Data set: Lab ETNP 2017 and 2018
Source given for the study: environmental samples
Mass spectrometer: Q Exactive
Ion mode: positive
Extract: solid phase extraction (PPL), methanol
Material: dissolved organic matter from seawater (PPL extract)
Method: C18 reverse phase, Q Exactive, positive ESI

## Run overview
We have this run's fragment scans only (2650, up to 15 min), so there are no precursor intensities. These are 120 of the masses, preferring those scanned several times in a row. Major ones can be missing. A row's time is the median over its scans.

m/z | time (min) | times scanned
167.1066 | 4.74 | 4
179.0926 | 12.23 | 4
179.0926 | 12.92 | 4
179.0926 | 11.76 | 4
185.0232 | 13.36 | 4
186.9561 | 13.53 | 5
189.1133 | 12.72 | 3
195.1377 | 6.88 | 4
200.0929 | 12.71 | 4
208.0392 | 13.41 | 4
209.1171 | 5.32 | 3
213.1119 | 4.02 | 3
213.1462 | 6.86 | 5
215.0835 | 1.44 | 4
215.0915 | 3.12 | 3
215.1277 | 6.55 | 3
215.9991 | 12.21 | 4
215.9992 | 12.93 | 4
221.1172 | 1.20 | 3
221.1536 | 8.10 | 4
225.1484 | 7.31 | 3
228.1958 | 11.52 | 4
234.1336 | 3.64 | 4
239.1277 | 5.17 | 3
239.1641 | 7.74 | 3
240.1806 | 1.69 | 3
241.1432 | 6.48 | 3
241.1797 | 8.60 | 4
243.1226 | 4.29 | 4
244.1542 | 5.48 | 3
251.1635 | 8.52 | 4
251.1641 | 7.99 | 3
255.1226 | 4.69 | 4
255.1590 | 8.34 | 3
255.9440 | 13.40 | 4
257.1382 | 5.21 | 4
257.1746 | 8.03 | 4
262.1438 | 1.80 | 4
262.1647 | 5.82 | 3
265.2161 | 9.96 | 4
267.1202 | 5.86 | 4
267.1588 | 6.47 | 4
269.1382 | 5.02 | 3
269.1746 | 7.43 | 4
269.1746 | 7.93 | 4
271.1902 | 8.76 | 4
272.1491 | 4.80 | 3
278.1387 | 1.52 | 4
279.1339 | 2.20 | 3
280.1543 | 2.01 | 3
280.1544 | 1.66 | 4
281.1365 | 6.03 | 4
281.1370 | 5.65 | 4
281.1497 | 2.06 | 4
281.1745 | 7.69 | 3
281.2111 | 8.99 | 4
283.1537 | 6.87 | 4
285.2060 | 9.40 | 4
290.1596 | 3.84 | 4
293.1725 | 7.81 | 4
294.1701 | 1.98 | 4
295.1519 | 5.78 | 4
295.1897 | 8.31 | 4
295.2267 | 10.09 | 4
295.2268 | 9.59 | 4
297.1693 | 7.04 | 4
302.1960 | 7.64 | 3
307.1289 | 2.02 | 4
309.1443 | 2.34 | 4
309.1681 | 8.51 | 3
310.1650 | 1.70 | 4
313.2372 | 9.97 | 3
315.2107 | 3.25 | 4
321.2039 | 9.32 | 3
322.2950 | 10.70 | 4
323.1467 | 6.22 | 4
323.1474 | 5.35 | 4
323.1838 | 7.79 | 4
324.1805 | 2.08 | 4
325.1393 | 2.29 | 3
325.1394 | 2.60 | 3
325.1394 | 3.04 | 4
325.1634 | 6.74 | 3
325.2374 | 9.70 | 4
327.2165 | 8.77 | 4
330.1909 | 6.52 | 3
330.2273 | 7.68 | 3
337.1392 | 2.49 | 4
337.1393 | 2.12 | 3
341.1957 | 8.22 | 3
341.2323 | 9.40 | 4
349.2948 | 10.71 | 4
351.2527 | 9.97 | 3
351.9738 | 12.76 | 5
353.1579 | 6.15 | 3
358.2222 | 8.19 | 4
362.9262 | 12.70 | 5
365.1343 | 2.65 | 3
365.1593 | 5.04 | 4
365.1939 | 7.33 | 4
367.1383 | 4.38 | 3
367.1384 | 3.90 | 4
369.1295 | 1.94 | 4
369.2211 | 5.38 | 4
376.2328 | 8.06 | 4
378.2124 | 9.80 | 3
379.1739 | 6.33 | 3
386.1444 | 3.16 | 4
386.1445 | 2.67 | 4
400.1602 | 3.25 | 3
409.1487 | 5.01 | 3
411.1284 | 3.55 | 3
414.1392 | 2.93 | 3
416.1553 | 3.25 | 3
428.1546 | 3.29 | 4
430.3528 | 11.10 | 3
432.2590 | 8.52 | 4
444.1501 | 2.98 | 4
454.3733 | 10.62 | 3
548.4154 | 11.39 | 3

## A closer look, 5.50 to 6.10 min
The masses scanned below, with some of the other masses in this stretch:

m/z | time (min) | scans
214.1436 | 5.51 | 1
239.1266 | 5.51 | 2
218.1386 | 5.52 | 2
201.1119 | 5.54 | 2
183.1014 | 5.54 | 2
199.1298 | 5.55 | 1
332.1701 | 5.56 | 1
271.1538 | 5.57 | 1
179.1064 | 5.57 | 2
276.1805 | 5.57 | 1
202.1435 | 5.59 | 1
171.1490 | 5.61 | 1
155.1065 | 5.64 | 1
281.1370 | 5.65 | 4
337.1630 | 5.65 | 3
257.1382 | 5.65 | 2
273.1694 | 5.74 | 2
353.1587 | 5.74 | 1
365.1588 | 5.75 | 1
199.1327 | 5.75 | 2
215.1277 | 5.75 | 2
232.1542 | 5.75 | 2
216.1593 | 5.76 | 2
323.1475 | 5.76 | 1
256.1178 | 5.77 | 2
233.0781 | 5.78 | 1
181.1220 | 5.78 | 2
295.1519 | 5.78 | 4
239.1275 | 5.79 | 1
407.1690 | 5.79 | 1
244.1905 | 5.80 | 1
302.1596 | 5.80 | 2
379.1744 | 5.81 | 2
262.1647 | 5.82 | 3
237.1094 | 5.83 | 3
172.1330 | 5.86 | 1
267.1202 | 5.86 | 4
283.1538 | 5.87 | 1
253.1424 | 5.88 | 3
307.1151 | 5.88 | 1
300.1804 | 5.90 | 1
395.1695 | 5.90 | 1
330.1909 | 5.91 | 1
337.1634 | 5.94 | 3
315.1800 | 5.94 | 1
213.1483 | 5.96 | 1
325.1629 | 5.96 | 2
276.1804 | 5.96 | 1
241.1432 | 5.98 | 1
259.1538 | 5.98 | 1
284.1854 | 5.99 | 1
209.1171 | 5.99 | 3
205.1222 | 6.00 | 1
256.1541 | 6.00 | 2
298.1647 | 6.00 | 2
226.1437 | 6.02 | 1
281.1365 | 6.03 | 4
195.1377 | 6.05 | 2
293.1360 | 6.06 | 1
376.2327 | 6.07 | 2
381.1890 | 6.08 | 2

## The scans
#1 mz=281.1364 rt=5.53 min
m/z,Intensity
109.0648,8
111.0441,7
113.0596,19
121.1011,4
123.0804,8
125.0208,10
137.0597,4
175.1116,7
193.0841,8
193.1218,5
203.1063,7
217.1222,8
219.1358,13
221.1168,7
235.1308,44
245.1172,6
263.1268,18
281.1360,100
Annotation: Composition C13H22NaO5+; not identified further. Another ion of the same compound would help confirm this. Confidence 0.91.
Fragment ions:
- 109.0648 C7H9O+
- 111.0441 C6H7O2+
- 113.0596 C6H9O2+
- 125.0208 C4H6NaO3+
- 137.0597 C8H9O2+
- 175.1116 C12H15O+
- 193.0841 C9H14NaO3+ loss of C4H8O2
- 193.1218 C12H17O2+
- 203.1063 C13H15O2+
- 219.1358 C12H20NaO2+ loss of CH2O3
- 221.1168 C13H17O3+
- 235.1308 C12H20NaO3+ loss of CH2O2
- 281.1360 C13H22NaO5+ precursor

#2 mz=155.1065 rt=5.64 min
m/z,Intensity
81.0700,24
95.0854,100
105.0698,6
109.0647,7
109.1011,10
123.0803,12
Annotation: Composition C9H15O2+; not identified further. Confidence 1.00.
Fragment ions:
- 81.0700 C6H9+ loss of C3H6O2
- 95.0854 C7H11+ loss of C2H4O2
- 105.0698 C8H9+
- 109.0647 C7H9O+ loss of C2H6O
- 109.1011 C8H13+ loss of CH2O2

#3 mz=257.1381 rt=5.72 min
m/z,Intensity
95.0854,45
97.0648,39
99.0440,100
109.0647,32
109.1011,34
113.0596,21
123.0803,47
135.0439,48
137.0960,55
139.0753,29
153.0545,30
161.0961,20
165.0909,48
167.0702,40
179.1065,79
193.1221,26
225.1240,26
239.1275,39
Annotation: Composition C13H21O5+; not identified further. Confidence 0.99.
Fragment ions:
- 95.0854 C7H11+
- 97.0648 C6H9O+
- 99.0440 C5H7O2+
- 109.0647 C7H9O+
- 109.1011 C8H13+
- 113.0596 C6H9O2+
- 135.0439 C8H7O2+
- 139.0753 C8H11O2+
- 153.0545 C8H9O3+
- 161.0961 C11H13O+
- 165.0909 C10H13O2+ loss of C3H8O3
- 167.0702 C9H11O3+ loss of C4H10O2
- 179.1065 C11H15O2+ loss of C2H6O3
- 193.1221 C12H17O2+ loss of CH2O2 + H2O
- 239.1275 C13H19O4+ loss of H2O

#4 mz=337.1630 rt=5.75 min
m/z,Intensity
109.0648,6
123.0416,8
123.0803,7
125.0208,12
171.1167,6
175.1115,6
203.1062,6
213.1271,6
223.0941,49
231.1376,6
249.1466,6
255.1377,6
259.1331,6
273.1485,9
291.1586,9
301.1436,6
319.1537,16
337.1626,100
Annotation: Tentative composition C18H25O6+. This scan alone may not settle the call. Confidence 0.55.
Fragment ions:
- 109.0648 C7H9O+
- 171.1167 C13H15+
- 175.1115 C12H15O+
- 203.1062 C13H15O2+
- 213.1271 C15H17O+
- 231.1376 C15H19O2+
- 255.1377 C17H19O2+
- 259.1331 C16H19O3+ loss of C2H6O3
- 273.1485 C17H21O3+ loss of CH2O2 + H2O
- 291.1586 C17H23O4+ loss of CH2O2
- 301.1436 C18H21O4+ loss of 2 H2O
- 319.1537 C18H23O5+ loss of H2O
- 337.1626 C18H25O6+ precursor
Candidates for C18H24O6 [M+H]+, with the chance of each:
- 0.15 Dihydrotetrodecamycin, CC1OC(=O)C2=C1OC1C(O)C3(O)CCCCC3C(C)(C2=O)C1C
- 0.85 not listed

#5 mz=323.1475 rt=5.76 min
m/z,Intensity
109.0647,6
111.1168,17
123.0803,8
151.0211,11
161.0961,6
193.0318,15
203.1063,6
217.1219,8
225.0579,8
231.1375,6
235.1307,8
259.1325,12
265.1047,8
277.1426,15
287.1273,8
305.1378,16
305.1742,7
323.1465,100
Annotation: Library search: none. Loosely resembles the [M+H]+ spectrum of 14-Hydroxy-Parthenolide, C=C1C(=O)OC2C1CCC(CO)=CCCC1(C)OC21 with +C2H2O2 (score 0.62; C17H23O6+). No formula scored well. Mass differences fit H2O to 305.1378, 2 H2O to 287.1273, CH2O2 to 277.1426, CH2O2 + H2O to 259.1325. Fragments with one fitting formula: 111.1168 C8H15+, 109.0647 C7H9O+.

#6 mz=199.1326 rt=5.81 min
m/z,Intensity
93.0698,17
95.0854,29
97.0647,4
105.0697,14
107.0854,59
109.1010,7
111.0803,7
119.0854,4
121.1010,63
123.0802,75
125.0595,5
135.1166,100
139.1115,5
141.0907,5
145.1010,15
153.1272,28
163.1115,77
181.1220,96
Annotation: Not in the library, but it fragments like Loliolide (CC1(C)CC(O)CC2(C)OC(=O)C=C12) offset by +2.0157 = +H2. That gives C11H18O3 ([M+H]+). Most simply two more hydrogens (a reduced form), position undetermined. The link is tentative.
Fragment ions:
- 93.0698 C7H9+
- 95.0854 C7H11+
- 97.0647 C6H9O+
- 105.0697 C8H9+
- 107.0854 C8H11+ loss of C3H8O3
- 109.1010 C8H13+ loss of C3H6O3
- 111.0803 C7H11O+ loss of C4H8O2
- 119.0854 C9H11+
- 125.0595 C7H9O2+ loss of C4H10O
- 135.1166 C10H15+ loss of CH2O2 + H2O
- 139.1115 C9H15O+ loss of C2H4O2
- 145.1010 C11H13+ loss of 3 H2O
- 153.1272 C10H17O+ loss of CH2O2
- 163.1115 C11H15O+ loss of 2 H2O
- 181.1220 C11H17O2+ loss of H2O

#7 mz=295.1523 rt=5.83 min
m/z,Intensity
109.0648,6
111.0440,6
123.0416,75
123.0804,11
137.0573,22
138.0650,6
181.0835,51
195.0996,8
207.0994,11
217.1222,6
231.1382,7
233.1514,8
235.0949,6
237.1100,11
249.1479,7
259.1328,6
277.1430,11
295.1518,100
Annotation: Tentative composition C14H24NaO5+. This scan alone may not settle the call. Confidence 0.71.
Fragment ions:
- 109.0648 C7H9O+
- 111.0440 C6H7O2+
- 123.0416 C5H8NaO2+
- 137.0573 C6H10NaO2+
- 181.0835 C8H14NaO3+
- 195.0996 C9H16NaO3+
- 207.0994 C10H16NaO3+ loss of C4H8O2
- 217.1222 C14H17O2+
- 233.1514 C13H22NaO2+ loss of CH2O3
- 235.0949 C11H16NaO4+ loss of C3H8O
- 237.1100 C11H18NaO4+ loss of C3H6O
- 295.1518 C14H24NaO5+ precursor

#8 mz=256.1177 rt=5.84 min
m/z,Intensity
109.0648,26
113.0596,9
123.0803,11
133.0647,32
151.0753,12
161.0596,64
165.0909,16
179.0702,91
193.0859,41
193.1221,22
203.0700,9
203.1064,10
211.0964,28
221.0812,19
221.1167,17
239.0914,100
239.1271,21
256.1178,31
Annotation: Likely formula C12H14O5 ([M+NH4]+, ion C12H18NO5+). Confidence 0.95.
Fragment ions:
- 109.0648 C7H9O+
- 113.0596 C6H9O2+
- 133.0647 C9H9O+
- 151.0753 C9H11O2+
- 161.0596 C10H9O2+
- 165.0909 C10H13O2+ loss of C2H5NO3
- 179.0702 C10H11O3+ loss of C2H7NO2
- 193.0859 C11H13O3+ loss of CH5NO2
- 203.0700 C12H11O3+ loss of 2 H2O + NH3
- 211.0964 C11H15O4+ loss of CH3NO
- 221.0812 C12H13O4+ loss of H2O + NH3
- 239.0914 C12H15O5+ loss of NH3
- 256.1178 C12H18NO5+ precursor
Candidates for C12H14O5 [M+NH4]+, with the chance of each:
- 0.40 CC12OC3OC4OC(C)(O1)C1C4C3C(C=O)C12
- 0.20 CC12OC3OC4OC5OC(C)(O1)C1C5C4C3C12
- 0.04 Swerilactone L, (rel)-, CC(=O)CC1OC(C)C(=O)C2=C1C(=O)OCC2
- 0.36 not listed

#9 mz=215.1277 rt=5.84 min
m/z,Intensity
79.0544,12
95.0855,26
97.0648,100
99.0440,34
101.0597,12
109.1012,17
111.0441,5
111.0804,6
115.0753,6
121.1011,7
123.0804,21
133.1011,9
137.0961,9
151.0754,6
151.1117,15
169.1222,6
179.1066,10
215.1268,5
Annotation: Composition C11H19O4+; not identified further. Confidence 1.00.
Fragment ions:
- 79.0544 C6H7+
- 95.0855 C7H11+
- 97.0648 C6H9O+
- 99.0440 C5H7O2+
- 101.0597 C5H9O2+
- 109.1012 C8H13+
- 111.0441 C6H7O2+
- 111.0804 C7H11O+
- 115.0753 C6H11O2+
- 151.0754 C9H11O2+
- 151.1117 C10H15O+ loss of CH2O2 + H2O
- 169.1222 C10H17O2+ loss of CH2O2
- 179.1066 C11H15O2+ loss of 2 H2O
- 215.1268 C11H19O4+ precursor

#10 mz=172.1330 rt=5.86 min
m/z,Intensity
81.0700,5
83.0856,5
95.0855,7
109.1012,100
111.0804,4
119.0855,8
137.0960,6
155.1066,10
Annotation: Likely formula C9H14O2 ([M+NH4]+, ion C9H18NO2+). Confidence 0.83.
Fragment ions:
- 81.0700 C6H9+ loss of C3H9NO2
- 83.0856 C6H11+ loss of C3H7NO2
- 95.0855 C7H11+ loss of C2H7NO2
- 109.1012 C8H13+ loss of CH5NO2
- 111.0804 C7H11O+ loss of C2H7NO
- 119.0855 C9H11+ loss of 2 H2O + NH3
- 155.1066 C9H15O2+ loss of NH3

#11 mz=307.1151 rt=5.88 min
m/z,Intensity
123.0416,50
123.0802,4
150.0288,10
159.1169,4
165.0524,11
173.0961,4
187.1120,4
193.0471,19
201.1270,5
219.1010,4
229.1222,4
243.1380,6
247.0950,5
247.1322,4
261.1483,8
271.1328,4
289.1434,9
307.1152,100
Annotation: Likely formula C14H20O6 ([M+Na]+, ion C14H20NaO6+). Confidence 0.99.
Fragment ions:
- 123.0416 C5H8NaO2+
- 159.1169 C12H15+
- 165.0524 C7H10NaO3+
- 173.0961 C12H13O+
- 187.1120 C13H15O+
- 193.0471 C8H10NaO4+
- 219.1010 C13H15O3+
- 247.0950 C12H16NaO4+ loss of C2H4O2
- 307.1152 C14H20NaO6+ precursor

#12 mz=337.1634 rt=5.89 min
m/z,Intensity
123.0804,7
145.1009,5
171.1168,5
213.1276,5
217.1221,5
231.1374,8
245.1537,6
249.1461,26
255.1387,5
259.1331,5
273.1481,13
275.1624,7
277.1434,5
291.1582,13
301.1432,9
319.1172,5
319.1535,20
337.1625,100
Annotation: Likely formula C18H24O6 ([M+H]+, ion C18H25O6+). This scan alone may not settle the call. Confidence 0.77.
Fragment ions:
- 145.1009 C11H13+
- 171.1168 C13H15+
- 213.1276 C15H17O+
- 217.1221 C14H17O2+
- 231.1374 C15H19O2+
- 245.1537 C16H21O2+ loss of C2H4O4
- 255.1387 C17H19O2+
- 259.1331 C16H19O3+ loss of C2H6O3
- 273.1481 C17H21O3+ loss of CH2O2 + H2O
- 277.1434 C16H21O4+ loss of C2H4O2
- 291.1582 C17H23O4+ loss of CH2O2
- 301.1432 C18H21O4+ loss of 2 H2O
- 319.1535 C18H23O5+ loss of H2O
- 337.1625 C18H25O6+ precursor
Candidates for C18H24O6 [M+H]+, with the chance of each:
- 0.26 Dihydrotetrodecamycin, CC1OC(=O)C2=C1OC1C(O)C3(O)CCCCC3C(C)(C2=O)C1C
- 0.04 CC(O)C1OC(=O)CC2C3(C)CCCC4(C)C(=O)OC(C43)C3OC132 (in silico)
- 0.70 not listed

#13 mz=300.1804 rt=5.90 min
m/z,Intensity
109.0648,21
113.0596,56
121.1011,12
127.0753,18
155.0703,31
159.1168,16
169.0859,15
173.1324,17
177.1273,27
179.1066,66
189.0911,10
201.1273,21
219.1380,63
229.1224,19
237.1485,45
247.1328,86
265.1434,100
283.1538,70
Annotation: Likely formula C15H22O5 ([M+NH4]+, ion C15H26NO5+). Confidence 0.99.
Fragment ions:
- 109.0648 C7H9O+
- 113.0596 C6H9O2+
- 127.0753 C7H11O2+
- 155.0703 C8H11O3+
- 159.1168 C12H15+
- 169.0859 C9H13O3+
- 173.1324 C13H17+
- 177.1273 C12H17O+
- 179.1066 C11H15O2+
- 189.0911 C12H13O2+
- 201.1273 C14H17O+
- 219.1380 C14H19O2+
- 229.1224 C15H17O2+
- 237.1485 C14H21O3+ loss of CH5NO2
- 247.1328 C15H19O3+ loss of 2 H2O + NH3
- 265.1434 C15H21O4+ loss of H2O + NH3
- 283.1538 C15H23O5+ loss of NH3

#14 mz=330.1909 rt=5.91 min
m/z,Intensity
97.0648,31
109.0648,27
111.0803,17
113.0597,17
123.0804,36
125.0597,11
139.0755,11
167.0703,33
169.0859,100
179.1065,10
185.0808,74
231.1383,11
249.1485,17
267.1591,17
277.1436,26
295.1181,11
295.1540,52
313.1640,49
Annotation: Likely formula C16H24O6 ([M+NH4]+, ion C16H28NO6+). Confidence 0.97.
Fragment ions:
- 97.0648 C6H9O+
- 109.0648 C7H9O+
- 111.0803 C7H11O+
- 113.0597 C6H9O2+
- 125.0597 C7H9O2+
- 139.0755 C8H11O2+
- 167.0703 C9H11O3+
- 169.0859 C9H13O3+
- 179.1065 C11H15O2+
- 185.0808 C9H13O4+
- 231.1383 C15H19O2+
- 249.1485 C15H21O3+
- 267.1591 C15H23O4+ loss of CH5NO2
- 277.1436 C16H21O4+ loss of 2 H2O + NH3
- 295.1540 C16H23O5+ loss of H2O + NH3
- 313.1640 C16H25O6+ loss of NH3

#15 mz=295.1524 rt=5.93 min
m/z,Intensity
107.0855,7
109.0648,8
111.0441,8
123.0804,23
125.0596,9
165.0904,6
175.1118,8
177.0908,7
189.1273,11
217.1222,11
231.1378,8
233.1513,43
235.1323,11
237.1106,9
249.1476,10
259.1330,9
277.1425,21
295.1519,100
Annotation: Tentative composition C14H24NaO5+. This scan alone may not settle the call. Confidence 0.66.
Fragment ions:
- 107.0855 C8H11+
- 109.0648 C7H9O+
- 111.0441 C6H7O2+
- 125.0596 C7H9O2+
- 165.0904 C10H13O2+
- 175.1118 C12H15O+
- 177.0908 C11H13O2+
- 189.1273 C13H17O+
- 217.1222 C14H17O2+
- 233.1513 C13H22NaO2+ loss of CH2O3
- 235.1323 C14H19O3+
- 237.1106 C11H18NaO4+ loss of C3H6O
- 295.1519 C14H24NaO5+ precursor

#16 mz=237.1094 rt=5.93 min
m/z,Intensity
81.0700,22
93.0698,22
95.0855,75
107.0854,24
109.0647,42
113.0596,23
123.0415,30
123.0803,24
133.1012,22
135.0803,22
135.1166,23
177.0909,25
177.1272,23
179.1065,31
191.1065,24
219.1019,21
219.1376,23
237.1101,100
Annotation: Likely formula C11H18O4 ([M+Na]+, ion C11H18NaO4+). This scan alone may not settle the call. Confidence 0.73.
Fragment ions:
- 81.0700 C6H9+
- 93.0698 C7H9+
- 95.0855 C7H11+
- 107.0854 C8H11+
- 109.0647 C7H9O+
- 113.0596 C6H9O2+
- 123.0415 C5H8NaO2+
- 135.0803 C9H11O+
- 135.1166 C10H15+
- 177.0909 C11H13O2+
- 179.1065 C11H15O2+
- 237.1101 C11H18NaO4+ precursor

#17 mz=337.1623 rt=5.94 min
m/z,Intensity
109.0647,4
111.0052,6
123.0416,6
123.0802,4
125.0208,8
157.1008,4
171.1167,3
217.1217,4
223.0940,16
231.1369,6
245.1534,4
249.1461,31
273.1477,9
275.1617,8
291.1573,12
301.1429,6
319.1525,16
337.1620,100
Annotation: Tentative composition C16H26NaO6+. The call may need more than this one scan. Confidence 0.68.
Fragment ions:
- 109.0647 C7H9O+
- 111.0052 C3H4NaO3+
- 123.0416 C5H8NaO2+
- 125.0208 C4H6NaO3+
- 157.1008 C12H13+
- 171.1167 C13H15+
- 217.1217 C14H17O2+
- 223.0940 C10H16NaO4+
- 245.1534 C16H21O2+
- 249.1461 C13H22NaO3+ loss of C3H4O3
- 275.1617 C15H24NaO3+ loss of CH2O3
- 291.1573 C15H24NaO4+ loss of CH2O2
- 319.1525 C16H24NaO5+ loss of H2O
- 337.1620 C16H26NaO6+ precursor

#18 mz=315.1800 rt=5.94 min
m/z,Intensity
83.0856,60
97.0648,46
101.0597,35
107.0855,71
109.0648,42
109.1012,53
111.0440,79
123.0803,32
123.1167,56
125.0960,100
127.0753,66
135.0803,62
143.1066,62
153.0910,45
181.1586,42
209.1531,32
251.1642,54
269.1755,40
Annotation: Composition C16H27O6+; not identified further. Confidence 0.97.
Fragment ions:
- 83.0856 C6H11+
- 97.0648 C6H9O+
- 101.0597 C5H9O2+
- 107.0855 C8H11+
- 109.0648 C7H9O+
- 109.1012 C8H13+
- 111.0440 C6H7O2+
- 125.0960 C8H13O+
- 127.0753 C7H11O2+
- 135.0803 C9H11O+
- 143.1066 C8H15O2+
- 153.0910 C9H13O2+
- 181.1586 C12H21O+
- 209.1531 C13H21O2+
- 251.1642 C15H23O3+ loss of CH2O2 + H2O
- 269.1755 C15H25O4+ loss of CH2O2

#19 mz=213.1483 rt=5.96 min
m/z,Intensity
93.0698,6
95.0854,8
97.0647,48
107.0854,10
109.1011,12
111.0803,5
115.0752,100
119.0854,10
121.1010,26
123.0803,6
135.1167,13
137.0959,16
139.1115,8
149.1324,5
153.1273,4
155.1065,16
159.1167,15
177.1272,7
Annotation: Composition C12H21O3+; not identified further. Confidence 1.00.
Fragment ions:
- 93.0698 C7H9+
- 95.0854 C7H11+
- 97.0647 C6H9O+
- 107.0854 C8H11+
- 109.1011 C8H13+
- 111.0803 C7H11O+
- 115.0752 C6H11O2+ loss of C6H10O
- 119.0854 C9H11+
- 135.1167 C10H15+ loss of C2H6O3
- 139.1115 C9H15O+ loss of C3H6O2
- 149.1324 C11H17+ loss of CH2O2 + H2O
- 153.1273 C10H17O+ loss of C2H4O2
- 155.1065 C9H15O2+ loss of C3H6O
- 159.1167 C12H15+ loss of 3 H2O
- 177.1272 C12H17O+ loss of 2 H2O

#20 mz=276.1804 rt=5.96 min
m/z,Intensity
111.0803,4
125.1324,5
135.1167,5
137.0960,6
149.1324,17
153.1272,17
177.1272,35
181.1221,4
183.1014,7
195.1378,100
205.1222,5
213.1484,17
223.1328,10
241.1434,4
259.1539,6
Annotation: Likely formula C13H22O5 ([M+NH4]+, ion C13H26NO5+). Confidence 0.98.
Fragment ions:
- 111.0803 C7H11O+
- 125.1324 C9H17+
- 135.1167 C10H15+
- 149.1324 C11H17+
- 153.1272 C10H17O+
- 177.1272 C12H17O+
- 181.1221 C11H17O2+
- 183.1014 C10H15O3+
- 195.1378 C12H19O2+
- 205.1222 C13H17O2+
- 213.1484 C12H21O3+ loss of CH5NO2
- 223.1328 C13H19O3+ loss of 2 H2O + NH3
- 241.1434 C13H21O4+ loss of H2O + NH3
- 259.1539 C13H23O5+ loss of NH3

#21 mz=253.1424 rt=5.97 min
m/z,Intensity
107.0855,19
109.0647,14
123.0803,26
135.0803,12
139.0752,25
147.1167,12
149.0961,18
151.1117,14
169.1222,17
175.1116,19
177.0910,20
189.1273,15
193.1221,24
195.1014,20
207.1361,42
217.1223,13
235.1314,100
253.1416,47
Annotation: Tentative composition C14H21O4+. This scan alone may not settle the call. Confidence 0.86.
Fragment ions:
- 107.0855 C8H11+
- 109.0647 C7H9O+
- 135.0803 C9H11O+
- 139.0752 C8H11O2+
- 147.1167 C11H15+
- 149.0961 C10H13O+
- 151.1117 C10H15O+
- 169.1222 C10H17O2+ loss of C4H4O2
- 175.1116 C12H15O+ loss of C2H6O3
- 177.0910 C11H13O2+ loss of C3H8O2
- 189.1273 C13H17O+ loss of CH2O2 + H2O
- 193.1221 C12H17O2+ loss of C2H4O2
- 195.1014 C11H15O3+ loss of C3H6O
- 217.1223 C14H17O2+ loss of 2 H2O
- 253.1416 C14H21O4+ precursor

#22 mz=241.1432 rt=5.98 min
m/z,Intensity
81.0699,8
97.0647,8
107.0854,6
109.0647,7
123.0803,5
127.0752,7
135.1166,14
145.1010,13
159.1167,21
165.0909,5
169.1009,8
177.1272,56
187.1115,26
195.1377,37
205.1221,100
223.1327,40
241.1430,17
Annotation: Appears at about the same time as scan 20, and together they fit one molecule, C13H22O5, as [M+NH4]+ there and [M+H-H2O]+ here. So this ion is probably C13H21O4+.
Fragment ions:
- 81.0699 C6H9+
- 97.0647 C6H9O+
- 107.0854 C8H11+
- 109.0647 C7H9O+
- 127.0752 C7H11O2+
- 135.1166 C10H15+
- 145.1010 C11H13+
- 159.1167 C12H15+
- 165.0909 C10H13O2+ loss of C3H8O2
- 169.1009 C13H13+
- 177.1272 C12H17O+ loss of CH2O2 + H2O
- 187.1115 C13H15O+ loss of 3 H2O
- 195.1377 C12H19O2+ loss of CH2O2
- 205.1221 C13H17O2+ loss of 2 H2O
- 223.1327 C13H19O3+ loss of H2O
- 241.1430 C13H21O4+ precursor

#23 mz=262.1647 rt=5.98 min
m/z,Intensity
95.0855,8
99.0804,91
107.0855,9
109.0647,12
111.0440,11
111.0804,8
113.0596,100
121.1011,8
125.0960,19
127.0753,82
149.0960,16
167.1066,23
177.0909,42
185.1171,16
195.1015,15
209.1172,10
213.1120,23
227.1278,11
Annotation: Likely formula C12H20O5 ([M+NH4]+, ion C12H24NO5+). Confidence 0.91.
Fragment ions:
- 95.0855 C7H11+
- 99.0804 C6H11O+
- 107.0855 C8H11+
- 109.0647 C7H9O+
- 111.0440 C6H7O2+
- 111.0804 C7H11O+
- 113.0596 C6H9O2+
- 125.0960 C8H13O+
- 127.0753 C7H11O2+
- 149.0960 C10H13O+
- 167.1066 C10H15O2+
- 177.0909 C11H13O2+
- 185.1171 C10H17O3+ loss of C2H7NO2
- 195.1015 C11H15O3+
- 209.1172 C12H17O3+ loss of 2 H2O + NH3
- 213.1120 C11H17O4+
- 227.1278 C12H19O4+ loss of H2O + NH3

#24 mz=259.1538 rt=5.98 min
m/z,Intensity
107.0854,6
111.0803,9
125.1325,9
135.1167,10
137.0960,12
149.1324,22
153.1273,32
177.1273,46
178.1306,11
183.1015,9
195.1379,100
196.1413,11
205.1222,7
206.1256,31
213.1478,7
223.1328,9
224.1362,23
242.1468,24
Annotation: Appears at about the same time as scan 20, and the two masses fit one molecule, C13H22O5, as [M+NH4]+ there and [M+H]+ here. So this ion is probably C13H23O5+.
Fragment ions:
- 107.0854 C8H11+
- 111.0803 C7H11O+
- 125.1325 C9H17+
- 135.1167 C10H15+
- 149.1324 C11H17+
- 153.1273 C10H17O+
- 177.1273 C12H17O+
- 183.1015 C10H15O3+ loss of C3H8O2
- 195.1379 C12H19O2+ loss of CH2O2 + H2O
- 205.1222 C13H17O2+ loss of 3 H2O
- 213.1478 C12H21O3+ loss of CH2O2
- 223.1328 C13H19O3+ loss of 2 H2O

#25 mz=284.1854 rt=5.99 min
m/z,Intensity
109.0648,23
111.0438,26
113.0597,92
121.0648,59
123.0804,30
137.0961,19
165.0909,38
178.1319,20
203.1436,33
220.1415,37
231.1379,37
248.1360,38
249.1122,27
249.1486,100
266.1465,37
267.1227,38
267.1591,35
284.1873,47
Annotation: Likely formula C15H22O4 ([M+NH4]+, ion C15H26NO4+). Confidence 0.97.
Fragment ions:
- 109.0648 C7H9O+
- 111.0438 C6H7O2+
- 113.0597 C6H9O2+
- 121.0648 C8H9O+
- 165.0909 C10H13O2+
- 203.1436 C14H19O+
- 231.1379 C15H19O2+ loss of 2 H2O + NH3
- 249.1486 C15H21O3+ loss of H2O + NH3
- 267.1591 C15H23O4+ loss of NH3
- 284.1873 C15H26NO4+ precursor

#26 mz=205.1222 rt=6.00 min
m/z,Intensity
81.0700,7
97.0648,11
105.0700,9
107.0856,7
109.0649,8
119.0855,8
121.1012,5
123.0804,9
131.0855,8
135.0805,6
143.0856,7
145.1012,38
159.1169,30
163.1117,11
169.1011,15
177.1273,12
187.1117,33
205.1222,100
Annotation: Composition C13H17O2+; not identified further. Confidence 1.00.
Fragment ions:
- 81.0700 C6H9+
- 97.0648 C6H9O+
- 105.0700 C8H9+
- 107.0856 C8H11+ loss of C5H6O2
- 109.0649 C7H9O+ loss of C6H8O
- 119.0855 C9H11+ loss of C4H6O2
- 131.0855 C10H11+ loss of C3H6O2
- 135.0805 C9H11O+ loss of C4H6O
- 143.0856 C11H11+ loss of C2H6O2
- 145.1012 C11H13+ loss of C2H4O2
- 159.1169 C12H15+ loss of CH2O2
- 163.1117 C11H15O+ loss of C2H2O
- 169.1011 C13H13+ loss of 2 H2O
- 177.1273 C12H17O+ loss of CO
- 187.1117 C13H15O+ loss of H2O
- 205.1222 C13H17O2+ precursor

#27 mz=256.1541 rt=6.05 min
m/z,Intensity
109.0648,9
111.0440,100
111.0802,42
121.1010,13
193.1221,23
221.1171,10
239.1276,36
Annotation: Composition C13H22NO4+; not identified further. Confidence 1.00.
Fragment ions:
- 109.0648 C7H9O+
- 111.0440 C6H7O2+
- 111.0802 C7H11O+
- 193.1221 C12H17O2+ loss of CH5NO2
- 221.1171 C13H17O3+ loss of H2O + NH3
- 239.1276 C13H19O4+ loss of NH3

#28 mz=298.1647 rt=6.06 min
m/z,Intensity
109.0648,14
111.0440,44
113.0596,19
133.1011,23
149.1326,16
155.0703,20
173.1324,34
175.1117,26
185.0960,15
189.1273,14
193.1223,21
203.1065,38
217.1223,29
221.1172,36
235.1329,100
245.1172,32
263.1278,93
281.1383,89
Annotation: Likely formula C15H20O5 ([M+NH4]+, ion C15H24NO5+). Confidence 0.99.
Fragment ions:
- 109.0648 C7H9O+
- 111.0440 C6H7O2+
- 113.0596 C6H9O2+
- 149.1326 C11H17+
- 155.0703 C8H11O3+
- 173.1324 C13H17+
- 175.1117 C12H15O+
- 185.0960 C13H13O+
- 189.1273 C13H17O+
- 193.1223 C12H17O2+
- 203.1065 C13H15O2+
- 217.1223 C14H17O2+
- 221.1172 C13H17O3+ loss of C2H7NO2
- 235.1329 C14H19O3+ loss of CH5NO2
- 245.1172 C15H17O3+ loss of 2 H2O + NH3
- 263.1278 C15H19O4+ loss of H2O + NH3
- 281.1383 C15H21O5+ loss of NH3

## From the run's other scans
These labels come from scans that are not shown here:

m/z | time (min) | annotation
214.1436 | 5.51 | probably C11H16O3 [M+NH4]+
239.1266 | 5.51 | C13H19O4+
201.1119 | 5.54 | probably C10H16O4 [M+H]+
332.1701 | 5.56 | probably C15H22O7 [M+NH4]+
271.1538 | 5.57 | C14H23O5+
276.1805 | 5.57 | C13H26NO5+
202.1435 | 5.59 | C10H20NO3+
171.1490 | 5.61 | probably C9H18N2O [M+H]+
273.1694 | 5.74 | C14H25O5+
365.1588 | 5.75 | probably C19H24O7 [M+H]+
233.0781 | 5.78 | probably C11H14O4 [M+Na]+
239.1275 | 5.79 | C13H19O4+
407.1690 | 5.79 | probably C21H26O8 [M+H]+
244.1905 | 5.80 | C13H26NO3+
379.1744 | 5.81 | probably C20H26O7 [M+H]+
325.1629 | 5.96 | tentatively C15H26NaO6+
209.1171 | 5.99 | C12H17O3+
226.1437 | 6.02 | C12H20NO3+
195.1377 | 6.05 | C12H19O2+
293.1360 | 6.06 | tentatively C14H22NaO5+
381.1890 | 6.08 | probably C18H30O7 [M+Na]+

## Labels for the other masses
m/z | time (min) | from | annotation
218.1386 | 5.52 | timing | probably [M+NH4]+ of the molecule that gives 201.1119 (C10H16O4)
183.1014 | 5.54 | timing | probably [M+H-H2O]+ of the molecule that gives 201.1119 (C10H16O4)
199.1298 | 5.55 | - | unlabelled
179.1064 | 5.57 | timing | probably [M+H-H2O]+ of the molecule that gives 214.1436 (C11H16O3)
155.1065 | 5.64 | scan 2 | C9H15O2+
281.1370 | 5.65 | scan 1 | probably C13H22NaO5+
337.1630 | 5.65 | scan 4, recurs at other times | tentatively C18H25O6+ (perhaps background, or a peak's tail)
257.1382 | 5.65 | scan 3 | C13H21O5+
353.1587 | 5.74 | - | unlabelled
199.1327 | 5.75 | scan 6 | probably C11H18O3 [M+H]+
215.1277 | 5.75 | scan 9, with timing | probably [M+H]+ of the molecule that gives 237.1094 (C11H18O4)
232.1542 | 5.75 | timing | probably [M+NH4]+ of the molecule that gives 237.1094 (C11H18O4)
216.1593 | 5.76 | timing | probably [M+NH4]+ of the molecule that gives 199.1327 (C11H18O3)
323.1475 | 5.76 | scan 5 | unlabelled
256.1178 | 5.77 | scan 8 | probably C12H14O5 [M+NH4]+
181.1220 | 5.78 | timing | probably [M+H-H2O]+ of the molecule that gives 199.1327 (C11H18O3)
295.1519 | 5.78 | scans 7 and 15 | tentatively C14H24NaO5+
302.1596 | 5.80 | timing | probably [M+NH4]+ of the molecule that gives 307.1151 (C14H20O6)
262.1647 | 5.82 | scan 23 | probably C12H20O5 [M+NH4]+
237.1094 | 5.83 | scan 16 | probably C11H18O4 [M+Na]+
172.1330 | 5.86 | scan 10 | probably C9H14O2 [M+NH4]+
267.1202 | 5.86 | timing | probably [M+Na]+ of the molecule that gives 262.1647 (C12H20O5)
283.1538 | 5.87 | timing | probably [M+H]+ of the molecule that gives 300.1804 (C15H22O5)
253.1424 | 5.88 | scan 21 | tentatively C14H21O4+
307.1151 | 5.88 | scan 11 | probably C14H20O6 [M+Na]+
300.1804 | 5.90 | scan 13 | probably C15H22O5 [M+NH4]+
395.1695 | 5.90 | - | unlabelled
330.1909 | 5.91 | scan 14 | probably C16H24O6 [M+NH4]+
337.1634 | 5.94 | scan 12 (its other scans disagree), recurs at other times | probably C18H24O6 [M+H]+ (perhaps background, or a peak's tail)
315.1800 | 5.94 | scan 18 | C16H27O6+
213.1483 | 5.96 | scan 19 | C12H21O3+
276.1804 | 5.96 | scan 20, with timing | probably [M+NH4]+ of the molecule that gives 259.1538 (C13H22O5)
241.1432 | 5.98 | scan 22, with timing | probably [M+H-H2O]+ of the molecule that gives 259.1538 (C13H22O5)
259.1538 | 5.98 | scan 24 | probably C13H22O5 [M+H]+
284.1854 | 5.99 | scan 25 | probably C15H22O4 [M+NH4]+
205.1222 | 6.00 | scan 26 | C13H17O2+
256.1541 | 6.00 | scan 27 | C13H22NO4+
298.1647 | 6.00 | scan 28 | probably C15H20O5 [M+NH4]+
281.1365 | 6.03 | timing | probably [M+Na]+ of the molecule that gives 259.1538 (C13H22O5)
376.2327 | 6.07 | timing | probably [M+NH4]+ of the molecule that gives 381.1890 (C18H30O7)

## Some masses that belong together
- At 5.51 min, 2 masses probably come from one molecule, C11H16O3: 214.1436 [M+NH4]+ and 179.1064 [M+H-H2O]+.
- At 5.54 min, 3 masses probably come from one molecule, C10H16O4: 201.1119 [M+H]+, 218.1386 [M+NH4]+ and 183.1014 [M+H-H2O]+.
- At 5.75 min, 3 masses probably come from one molecule, C11H18O3: 199.1327 [M+H]+, 216.1593 [M+NH4]+ and 181.1220 [M+H-H2O]+.
- At 5.82 min, 2 masses probably come from one molecule, C12H20O5: 262.1647 [M+NH4]+ and 267.1202 [M+Na]+.
- At 5.83 min, 3 masses probably come from one molecule, C11H18O4: 237.1094 [M+Na]+, 215.1277 [M+H]+ and 232.1542 [M+NH4]+.
- At 5.88 min, 2 masses probably come from one molecule, C14H20O6: 307.1151 [M+Na]+ and 302.1596 [M+NH4]+.
- At 5.90 min, 2 masses probably come from one molecule, C15H22O5: 300.1804 [M+NH4]+ and 283.1538 [M+H]+.
- At 5.98 min, 4 masses probably come from one molecule, C13H22O5: 259.1538 [M+H]+, 281.1365 [M+Na]+, 276.1804 [M+NH4]+ and 241.1432 [M+H-H2O]+.
- At 6.08 min, 2 masses probably come from one molecule, C18H30O7: 381.1890 [M+Na]+ and 376.2327 [M+NH4]+.